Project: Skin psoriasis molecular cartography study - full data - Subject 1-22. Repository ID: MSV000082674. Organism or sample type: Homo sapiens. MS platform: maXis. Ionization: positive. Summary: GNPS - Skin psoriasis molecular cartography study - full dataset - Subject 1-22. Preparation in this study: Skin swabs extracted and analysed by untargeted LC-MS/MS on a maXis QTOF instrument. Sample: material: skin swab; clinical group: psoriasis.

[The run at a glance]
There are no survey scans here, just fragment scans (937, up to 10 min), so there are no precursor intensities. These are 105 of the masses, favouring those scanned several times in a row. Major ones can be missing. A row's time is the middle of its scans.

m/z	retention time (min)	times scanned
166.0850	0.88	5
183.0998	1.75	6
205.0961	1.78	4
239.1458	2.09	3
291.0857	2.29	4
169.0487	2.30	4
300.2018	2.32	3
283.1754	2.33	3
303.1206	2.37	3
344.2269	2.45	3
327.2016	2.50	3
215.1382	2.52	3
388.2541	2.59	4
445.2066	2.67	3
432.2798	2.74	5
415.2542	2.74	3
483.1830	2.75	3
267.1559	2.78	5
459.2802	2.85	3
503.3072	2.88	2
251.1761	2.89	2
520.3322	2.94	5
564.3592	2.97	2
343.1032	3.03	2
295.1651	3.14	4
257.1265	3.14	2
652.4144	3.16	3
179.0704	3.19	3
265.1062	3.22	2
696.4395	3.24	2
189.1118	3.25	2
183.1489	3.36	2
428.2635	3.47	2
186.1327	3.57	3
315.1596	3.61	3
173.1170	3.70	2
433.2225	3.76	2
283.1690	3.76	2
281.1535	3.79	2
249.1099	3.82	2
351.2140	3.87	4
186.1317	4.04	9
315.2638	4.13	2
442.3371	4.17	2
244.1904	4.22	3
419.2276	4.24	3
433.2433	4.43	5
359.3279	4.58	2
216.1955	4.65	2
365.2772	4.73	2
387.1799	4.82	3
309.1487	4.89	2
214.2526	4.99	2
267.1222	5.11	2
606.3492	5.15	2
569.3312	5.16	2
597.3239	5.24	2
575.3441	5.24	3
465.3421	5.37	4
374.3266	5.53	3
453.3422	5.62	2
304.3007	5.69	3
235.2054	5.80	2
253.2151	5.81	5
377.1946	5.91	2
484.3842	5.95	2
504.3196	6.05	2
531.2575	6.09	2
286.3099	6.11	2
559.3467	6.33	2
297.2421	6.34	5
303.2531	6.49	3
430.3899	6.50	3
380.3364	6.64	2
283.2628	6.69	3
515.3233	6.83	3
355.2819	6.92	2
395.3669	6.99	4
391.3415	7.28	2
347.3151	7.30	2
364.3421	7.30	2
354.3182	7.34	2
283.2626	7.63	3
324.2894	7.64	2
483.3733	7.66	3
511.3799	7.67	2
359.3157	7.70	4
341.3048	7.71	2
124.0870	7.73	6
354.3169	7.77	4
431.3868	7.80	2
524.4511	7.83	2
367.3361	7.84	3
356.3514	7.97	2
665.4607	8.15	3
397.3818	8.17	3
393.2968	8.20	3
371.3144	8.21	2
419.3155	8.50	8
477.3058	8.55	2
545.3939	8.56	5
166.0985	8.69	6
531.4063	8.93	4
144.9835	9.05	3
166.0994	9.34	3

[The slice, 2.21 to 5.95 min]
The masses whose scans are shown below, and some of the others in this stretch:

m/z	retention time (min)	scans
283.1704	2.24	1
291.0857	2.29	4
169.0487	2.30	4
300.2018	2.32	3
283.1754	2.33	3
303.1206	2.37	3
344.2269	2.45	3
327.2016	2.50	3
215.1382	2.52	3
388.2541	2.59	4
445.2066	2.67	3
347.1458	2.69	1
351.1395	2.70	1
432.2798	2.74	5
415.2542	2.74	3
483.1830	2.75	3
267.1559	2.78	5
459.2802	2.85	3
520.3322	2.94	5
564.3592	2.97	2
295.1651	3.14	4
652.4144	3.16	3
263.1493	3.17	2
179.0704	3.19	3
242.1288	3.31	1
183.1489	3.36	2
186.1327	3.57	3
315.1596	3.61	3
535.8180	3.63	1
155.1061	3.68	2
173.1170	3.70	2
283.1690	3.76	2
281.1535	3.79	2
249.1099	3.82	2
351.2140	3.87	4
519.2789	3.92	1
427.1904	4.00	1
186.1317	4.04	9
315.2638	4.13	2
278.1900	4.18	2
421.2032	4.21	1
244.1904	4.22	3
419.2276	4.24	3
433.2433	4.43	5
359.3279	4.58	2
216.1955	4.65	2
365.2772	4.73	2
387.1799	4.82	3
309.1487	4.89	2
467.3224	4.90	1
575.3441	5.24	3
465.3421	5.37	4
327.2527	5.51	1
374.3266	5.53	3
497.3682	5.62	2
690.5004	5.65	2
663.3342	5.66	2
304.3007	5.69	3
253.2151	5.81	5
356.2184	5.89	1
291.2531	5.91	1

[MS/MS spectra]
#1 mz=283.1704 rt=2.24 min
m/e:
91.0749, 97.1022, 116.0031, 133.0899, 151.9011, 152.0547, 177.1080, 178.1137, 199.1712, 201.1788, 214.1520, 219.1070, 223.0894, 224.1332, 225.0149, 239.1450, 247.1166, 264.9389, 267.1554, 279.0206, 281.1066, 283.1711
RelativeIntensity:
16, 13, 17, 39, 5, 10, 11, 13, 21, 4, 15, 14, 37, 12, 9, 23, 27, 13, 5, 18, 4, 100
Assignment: Low-mass fragments fit 97.1022 C7H13+, 91.0749 C4H11O2+.

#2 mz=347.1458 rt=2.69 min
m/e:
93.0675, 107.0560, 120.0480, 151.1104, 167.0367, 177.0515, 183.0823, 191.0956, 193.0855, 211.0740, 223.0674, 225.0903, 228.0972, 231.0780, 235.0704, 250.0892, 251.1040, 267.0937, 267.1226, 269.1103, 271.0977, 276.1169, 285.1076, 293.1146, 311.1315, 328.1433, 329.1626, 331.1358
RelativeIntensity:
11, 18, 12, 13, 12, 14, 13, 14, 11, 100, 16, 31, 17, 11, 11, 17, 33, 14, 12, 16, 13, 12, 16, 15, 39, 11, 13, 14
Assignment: Best ion formula, uncertain: C19H23O6+. This scan alone may not settle the call. Much of the strong signal is not assigned to this ion.

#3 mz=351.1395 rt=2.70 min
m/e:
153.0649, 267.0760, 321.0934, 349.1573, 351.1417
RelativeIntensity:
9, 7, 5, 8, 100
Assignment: Best ion formula, uncertain: C16H24NaO7+. This ion alone may not settle the call.

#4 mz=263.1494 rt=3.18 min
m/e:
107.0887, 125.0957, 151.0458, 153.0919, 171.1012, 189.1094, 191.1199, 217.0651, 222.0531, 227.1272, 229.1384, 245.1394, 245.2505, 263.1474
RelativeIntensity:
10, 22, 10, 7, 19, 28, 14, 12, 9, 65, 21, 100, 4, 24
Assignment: C12H23O6+; most likely C12H22O6 as [M+H]+. No structure assigned.
Assigned peaks: m/z 125.0957 C8H13O+ (C4H10O5 lost); m/z 153.0919 C9H13O2+; m/z 171.1012 C9H15O3+ (C3H8O3 lost); m/z 227.1272 C12H19O4+ (2 H2O lost); m/z 245.1394 C12H21O5+ (H2O lost); m/z 263.1474 precursor

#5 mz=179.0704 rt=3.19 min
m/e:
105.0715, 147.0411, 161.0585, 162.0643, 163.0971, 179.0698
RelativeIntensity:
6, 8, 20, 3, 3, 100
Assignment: C10H11O3+; most likely C10H10O3 as [M+H]+. No structure assigned.
Chance of each structure for C10H10O3 [M+H]+: 0.30 Coniferyl aldehyde, COc1cc(C=CC=O)ccc1O; 0.70 other
Assigned peaks: m/z 161.0585 C10H9O2+ (H2O lost); m/z 179.0698 precursor

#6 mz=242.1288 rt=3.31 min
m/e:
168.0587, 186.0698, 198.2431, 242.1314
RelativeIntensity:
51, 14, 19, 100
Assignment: Best ion formula, uncertain: C13H21ClNO+.

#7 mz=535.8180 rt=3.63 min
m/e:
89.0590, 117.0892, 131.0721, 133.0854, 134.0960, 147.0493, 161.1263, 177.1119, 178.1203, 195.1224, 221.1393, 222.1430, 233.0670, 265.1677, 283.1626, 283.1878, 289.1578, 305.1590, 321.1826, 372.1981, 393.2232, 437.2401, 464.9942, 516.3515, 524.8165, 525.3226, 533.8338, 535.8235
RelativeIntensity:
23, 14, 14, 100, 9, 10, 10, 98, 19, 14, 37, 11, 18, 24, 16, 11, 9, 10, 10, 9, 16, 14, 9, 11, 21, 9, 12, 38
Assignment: Low-mass fragments fit 134.0960 C9H12N+, 89.0590 C4H9O2+. Possible markers: 89.0590 (polyethylene glycol unit).

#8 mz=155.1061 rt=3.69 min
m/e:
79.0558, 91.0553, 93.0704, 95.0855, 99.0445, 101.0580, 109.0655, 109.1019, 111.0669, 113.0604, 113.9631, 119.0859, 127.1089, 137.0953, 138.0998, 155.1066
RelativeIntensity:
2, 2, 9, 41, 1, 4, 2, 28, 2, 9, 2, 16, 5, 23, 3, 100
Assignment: Ion formula C9H15O2+; adduct and structure open. Class: Lactones.
Assigned peaks: m/z 91.0553 C7H7+; m/z 93.0704 C7H9+ (C2H6O2 lost); m/z 95.0855 C7H11+ (C2H4O2 lost); m/z 109.0655 C7H9O+ (C2H6O lost); m/z 109.1019 C8H13+ (CH2O2 lost); m/z 113.0604 C6H9O2+ (C3H6 lost); m/z 119.0859 C9H11+ (2 H2O lost); m/z 137.0953 C9H13O+ (H2O lost); m/z 155.1066 precursor

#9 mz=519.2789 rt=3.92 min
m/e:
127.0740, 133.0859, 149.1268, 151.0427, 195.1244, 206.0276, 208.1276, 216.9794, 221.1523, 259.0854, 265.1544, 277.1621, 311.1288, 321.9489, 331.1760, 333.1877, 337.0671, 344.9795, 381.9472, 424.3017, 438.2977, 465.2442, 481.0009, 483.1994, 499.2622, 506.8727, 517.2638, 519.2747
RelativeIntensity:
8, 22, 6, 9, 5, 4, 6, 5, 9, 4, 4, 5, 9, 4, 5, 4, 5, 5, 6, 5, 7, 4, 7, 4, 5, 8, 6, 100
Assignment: Best ion formula, uncertain: C23H44NaO11+. This ion alone may not settle the call.

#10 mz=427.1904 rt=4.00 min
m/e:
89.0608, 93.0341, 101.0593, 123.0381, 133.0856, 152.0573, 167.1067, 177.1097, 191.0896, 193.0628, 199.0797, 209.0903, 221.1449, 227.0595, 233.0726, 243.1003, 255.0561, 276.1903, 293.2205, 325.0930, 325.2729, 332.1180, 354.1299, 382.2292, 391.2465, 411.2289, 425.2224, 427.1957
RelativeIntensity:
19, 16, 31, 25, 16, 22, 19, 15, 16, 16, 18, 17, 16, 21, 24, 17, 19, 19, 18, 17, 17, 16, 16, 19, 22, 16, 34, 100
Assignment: Low-mass fragments fit 93.0341 C6H5O+, 89.0608 C4H9O2+. Possible markers: 89.0608 (polyethylene glycol unit).

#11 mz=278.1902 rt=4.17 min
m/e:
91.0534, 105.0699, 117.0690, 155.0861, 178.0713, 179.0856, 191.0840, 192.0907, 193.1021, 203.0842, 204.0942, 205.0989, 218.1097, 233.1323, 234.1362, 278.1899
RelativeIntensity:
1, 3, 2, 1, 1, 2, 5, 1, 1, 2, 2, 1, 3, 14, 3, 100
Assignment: Ion formula C20H24N+; adduct and structure open. Class: Dibenzocycloheptenes.
Assigned peaks: m/z 91.0534 C7H7+ (C13H17N lost); m/z 105.0699 C8H9+ (C12H15N lost); m/z 117.0690 C9H9+ (C11H15N lost); m/z 155.0861 C12H11+ (C8H13N lost); m/z 179.0856 C14H11+ (C6H13N lost); m/z 191.0840 C15H11+ (C5H13N lost); m/z 193.1021 C15H13+ (C5H11N lost); m/z 204.0942 C16H12+•; m/z 218.1097 C17H14+•; m/z 233.1323 C18H17+ (C2H7N lost); m/z 278.1899 precursor

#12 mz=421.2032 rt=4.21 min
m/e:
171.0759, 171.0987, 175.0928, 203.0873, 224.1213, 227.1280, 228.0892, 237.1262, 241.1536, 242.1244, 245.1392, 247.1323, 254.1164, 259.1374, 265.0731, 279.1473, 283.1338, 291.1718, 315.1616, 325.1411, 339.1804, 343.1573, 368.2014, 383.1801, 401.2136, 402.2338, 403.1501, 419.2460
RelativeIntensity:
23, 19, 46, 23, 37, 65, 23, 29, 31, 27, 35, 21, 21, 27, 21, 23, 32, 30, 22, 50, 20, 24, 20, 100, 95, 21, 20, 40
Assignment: Losses from the precursor: C6H6 to 343.1573.

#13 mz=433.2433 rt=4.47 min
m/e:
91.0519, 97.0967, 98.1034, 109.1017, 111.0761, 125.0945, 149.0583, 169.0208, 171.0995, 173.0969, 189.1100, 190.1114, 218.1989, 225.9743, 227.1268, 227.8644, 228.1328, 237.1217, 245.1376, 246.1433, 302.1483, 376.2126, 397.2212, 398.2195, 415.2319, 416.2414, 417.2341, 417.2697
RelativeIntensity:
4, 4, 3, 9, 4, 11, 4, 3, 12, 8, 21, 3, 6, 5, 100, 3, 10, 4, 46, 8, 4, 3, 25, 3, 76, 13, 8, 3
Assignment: Best ion formula, uncertain: C21H37O9+.
Assigned peaks: m/z 109.1017 C8H13+; m/z 173.0969 C12H13O+; m/z 227.1268 C12H19O4+; m/z 245.1376 C12H21O5+ (C9H16O4 lost); m/z 397.2212 C21H33O7+ (2 H2O lost); m/z 415.2319 C21H35O8+ (H2O lost); m/z 416.2414 C21H36O8+•

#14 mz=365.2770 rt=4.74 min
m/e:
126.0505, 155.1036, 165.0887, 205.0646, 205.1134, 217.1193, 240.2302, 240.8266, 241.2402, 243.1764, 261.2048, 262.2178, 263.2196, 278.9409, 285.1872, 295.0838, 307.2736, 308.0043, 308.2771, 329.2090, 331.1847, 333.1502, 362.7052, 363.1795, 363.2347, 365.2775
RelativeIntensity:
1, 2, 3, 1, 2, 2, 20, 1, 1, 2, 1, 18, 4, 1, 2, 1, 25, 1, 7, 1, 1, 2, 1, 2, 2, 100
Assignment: [M+Na]+ of C19H38N2O3: Lauramidopropyl betaine, CCCCCCCCCCCC(=O)NCCC[N+](C)(C)CC(=O)[O-], or an isomer much like it. Class: Carboxylic acids and derivatives.
Assigned peaks: m/z 155.1036 C7H16NaO2+; m/z 165.0887 C8H14NaO2+; m/z 240.2302 C15H30NO+ (C4H8NNaO2 lost); m/z 262.2178 C17H28NO+; m/z 365.2775 precursor

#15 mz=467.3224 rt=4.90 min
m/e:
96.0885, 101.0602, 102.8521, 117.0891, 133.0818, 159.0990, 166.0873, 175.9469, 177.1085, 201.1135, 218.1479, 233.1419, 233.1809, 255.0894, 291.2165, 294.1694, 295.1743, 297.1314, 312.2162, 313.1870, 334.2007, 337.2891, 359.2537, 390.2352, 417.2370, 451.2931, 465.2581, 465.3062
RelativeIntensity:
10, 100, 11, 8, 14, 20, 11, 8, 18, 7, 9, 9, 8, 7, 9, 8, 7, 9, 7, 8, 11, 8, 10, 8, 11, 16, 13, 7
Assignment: Low-mass fragments fit 166.0873 C9H12NO2+, 101.0602 C5H9O2+.

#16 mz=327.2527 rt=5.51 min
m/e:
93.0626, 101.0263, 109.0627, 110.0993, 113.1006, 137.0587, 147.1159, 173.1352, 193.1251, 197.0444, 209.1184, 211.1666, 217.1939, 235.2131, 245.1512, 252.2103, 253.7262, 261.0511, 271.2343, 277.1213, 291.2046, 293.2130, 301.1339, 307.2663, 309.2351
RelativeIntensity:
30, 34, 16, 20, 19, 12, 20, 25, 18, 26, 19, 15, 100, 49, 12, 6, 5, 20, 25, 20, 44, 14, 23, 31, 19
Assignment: Best ion formula, uncertain: C19H35O4+. Much of the strong signal is not assigned to this ion.

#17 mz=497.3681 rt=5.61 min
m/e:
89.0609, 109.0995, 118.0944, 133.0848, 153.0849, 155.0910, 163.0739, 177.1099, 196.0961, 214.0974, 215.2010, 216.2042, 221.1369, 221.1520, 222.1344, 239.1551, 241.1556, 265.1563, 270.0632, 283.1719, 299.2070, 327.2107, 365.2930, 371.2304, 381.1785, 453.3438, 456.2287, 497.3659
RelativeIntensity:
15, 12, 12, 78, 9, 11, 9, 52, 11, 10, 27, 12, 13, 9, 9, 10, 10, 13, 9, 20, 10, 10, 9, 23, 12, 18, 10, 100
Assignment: Best ion formula, uncertain: C25H53O9+.

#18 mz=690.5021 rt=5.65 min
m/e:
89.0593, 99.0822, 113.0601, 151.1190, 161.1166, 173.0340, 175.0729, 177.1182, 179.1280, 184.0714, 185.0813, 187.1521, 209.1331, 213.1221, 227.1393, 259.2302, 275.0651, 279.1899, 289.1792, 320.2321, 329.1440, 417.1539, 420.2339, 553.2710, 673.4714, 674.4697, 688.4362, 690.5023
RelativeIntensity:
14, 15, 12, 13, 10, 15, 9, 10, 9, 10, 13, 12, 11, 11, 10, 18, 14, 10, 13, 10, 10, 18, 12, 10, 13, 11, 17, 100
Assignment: phosphatidylcholine; PC 29:1; C37H72NO8P; [M+H]+.
Assigned peaks: m/z 113.0601 C6H9O2+; m/z 161.1166 C8H17O3+; m/z 179.1280 C8H19O4+; m/z 185.0813 C9H13O4+; m/z 209.1331 C16H17+; m/z 227.1393 C9H24O4P+; m/z 259.2302 C18H29N+•; m/z 289.1792 C18H25O3+; m/z 320.2321 C16H35NO3P+; m/z 674.4697 C36H69NO8P+ (CH4 lost); m/z 690.5023 precursor

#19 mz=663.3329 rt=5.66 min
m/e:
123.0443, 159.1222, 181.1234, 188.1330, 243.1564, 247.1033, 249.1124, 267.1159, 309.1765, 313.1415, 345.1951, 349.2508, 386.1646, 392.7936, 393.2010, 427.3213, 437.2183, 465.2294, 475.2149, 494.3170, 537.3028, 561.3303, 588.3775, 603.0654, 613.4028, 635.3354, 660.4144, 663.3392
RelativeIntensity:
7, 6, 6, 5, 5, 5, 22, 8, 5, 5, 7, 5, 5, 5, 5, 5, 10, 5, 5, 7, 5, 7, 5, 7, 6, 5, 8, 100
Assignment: Losses from the precursor: CO to 635.3354.

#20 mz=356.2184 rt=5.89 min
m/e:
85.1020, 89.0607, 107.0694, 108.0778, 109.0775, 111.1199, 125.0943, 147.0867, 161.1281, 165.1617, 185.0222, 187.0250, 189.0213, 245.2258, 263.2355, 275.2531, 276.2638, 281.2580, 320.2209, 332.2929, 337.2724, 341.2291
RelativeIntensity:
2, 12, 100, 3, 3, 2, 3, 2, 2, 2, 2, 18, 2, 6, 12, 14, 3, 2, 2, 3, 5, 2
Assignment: Tentatively 2-(2-dodecoxyethoxy)ethyl hydrogen sulfate, CCCCCCCCCCCCOCCOCCOS(=O)(=O)O or a related isomer (C16H34O6S, [M+H]+). The selected precursor is its M+1 isotope peak.

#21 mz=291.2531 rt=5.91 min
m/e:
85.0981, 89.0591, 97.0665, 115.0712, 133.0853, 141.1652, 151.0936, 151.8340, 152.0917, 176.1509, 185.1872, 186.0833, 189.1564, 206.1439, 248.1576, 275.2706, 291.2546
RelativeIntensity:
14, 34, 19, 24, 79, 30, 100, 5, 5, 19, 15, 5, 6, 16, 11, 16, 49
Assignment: C16H35O4+; most likely C16H34O4 as [M+H]+. No structure assigned.

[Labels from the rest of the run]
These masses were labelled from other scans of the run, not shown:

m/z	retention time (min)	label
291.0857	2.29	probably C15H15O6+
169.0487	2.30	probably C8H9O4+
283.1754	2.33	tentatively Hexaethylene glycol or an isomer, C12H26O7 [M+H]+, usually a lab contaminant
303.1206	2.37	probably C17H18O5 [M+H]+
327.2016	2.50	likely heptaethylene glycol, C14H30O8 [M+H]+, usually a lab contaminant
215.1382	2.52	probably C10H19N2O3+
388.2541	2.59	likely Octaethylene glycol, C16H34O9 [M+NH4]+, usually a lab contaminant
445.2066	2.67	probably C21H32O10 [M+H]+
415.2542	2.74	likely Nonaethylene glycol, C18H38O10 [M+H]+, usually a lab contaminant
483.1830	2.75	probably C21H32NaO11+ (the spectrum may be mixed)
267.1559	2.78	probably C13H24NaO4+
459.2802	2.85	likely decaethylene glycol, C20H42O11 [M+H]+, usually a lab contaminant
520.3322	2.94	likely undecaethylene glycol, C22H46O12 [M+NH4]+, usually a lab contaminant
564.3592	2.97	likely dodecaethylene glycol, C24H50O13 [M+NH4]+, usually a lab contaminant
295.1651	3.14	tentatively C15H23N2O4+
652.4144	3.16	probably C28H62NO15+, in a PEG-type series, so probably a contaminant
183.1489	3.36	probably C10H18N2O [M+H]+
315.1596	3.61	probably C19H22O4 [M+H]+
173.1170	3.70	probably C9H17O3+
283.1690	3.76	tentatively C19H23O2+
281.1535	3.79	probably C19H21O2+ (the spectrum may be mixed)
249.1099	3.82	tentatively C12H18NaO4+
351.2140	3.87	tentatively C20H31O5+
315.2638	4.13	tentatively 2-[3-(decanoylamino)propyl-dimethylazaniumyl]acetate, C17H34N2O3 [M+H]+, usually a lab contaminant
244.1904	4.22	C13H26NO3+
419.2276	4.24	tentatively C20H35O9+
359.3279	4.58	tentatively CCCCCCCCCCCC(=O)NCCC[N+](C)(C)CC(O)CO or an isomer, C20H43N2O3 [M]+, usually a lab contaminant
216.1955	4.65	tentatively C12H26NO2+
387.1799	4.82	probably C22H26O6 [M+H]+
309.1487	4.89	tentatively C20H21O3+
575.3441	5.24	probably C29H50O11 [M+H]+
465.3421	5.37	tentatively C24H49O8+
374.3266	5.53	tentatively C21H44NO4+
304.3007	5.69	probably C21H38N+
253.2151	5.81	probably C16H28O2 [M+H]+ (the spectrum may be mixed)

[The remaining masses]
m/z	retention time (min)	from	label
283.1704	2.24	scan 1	unassigned
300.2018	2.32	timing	probably [M+NH4]+ of the molecule that gives 283.1754 (tentatively Hexaethylene glycol or an isomer), usually a lab contaminant
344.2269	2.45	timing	probably [M+NH4]+ of the molecule that gives 327.2016 (likely heptaethylene glycol), usually a lab contaminant
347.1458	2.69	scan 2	tentatively C19H23O6+ (the spectrum may be mixed)
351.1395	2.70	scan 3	tentatively C16H24NaO7+
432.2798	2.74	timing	probably [M+NH4]+ of the molecule that gives 415.2542 (likely Nonaethylene glycol), usually a lab contaminant
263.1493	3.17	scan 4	probably C12H22O6 [M+H]+
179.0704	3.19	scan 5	probably C10H10O3 [M+H]+
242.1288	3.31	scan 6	tentatively C13H21ClNO+
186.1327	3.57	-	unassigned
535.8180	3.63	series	probably a PEG-type polymer or detergent, in a series with steps of C2H4O
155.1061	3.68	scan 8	C9H15O2+
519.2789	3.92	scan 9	tentatively C23H44NaO11+
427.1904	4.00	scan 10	unassigned
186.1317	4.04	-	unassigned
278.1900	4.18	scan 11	C20H24N+
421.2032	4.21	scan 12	unassigned
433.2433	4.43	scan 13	tentatively C21H37O9+
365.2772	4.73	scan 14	Lauramidopropyl betaine or an isomer, C19H38N2O3 [M+Na]+, usually a lab contaminant
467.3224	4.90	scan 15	unassigned
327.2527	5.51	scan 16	tentatively C19H35O4+ (the spectrum may be mixed)
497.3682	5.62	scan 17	tentatively C25H53O9+
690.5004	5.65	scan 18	PC 29:1, C37H72NO8P [M+H]+
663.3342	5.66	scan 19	unassigned
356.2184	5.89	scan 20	perhaps an isotope peak of C16H35O6S+
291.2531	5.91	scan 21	probably C16H34O4 [M+H]+

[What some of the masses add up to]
- At 2.33 min, 2 masses probably come from one molecule, tentatively Hexaethylene glycol or an isomer (C12H26O7), usually a lab contaminant: 283.1754 [M+H]+ and 300.2018 [M+NH4]+.
- At 2.50 min, 2 masses probably come from one molecule, likely heptaethylene glycol (C14H30O8), usually a lab contaminant: 327.2016 [M+H]+ and 344.2269 [M+NH4]+.
- At 2.74 min, 2 masses probably come from one molecule, likely Nonaethylene glycol (C18H38O10), usually a lab contaminant: 415.2542 [M+H]+ and 432.2798 [M+NH4]+.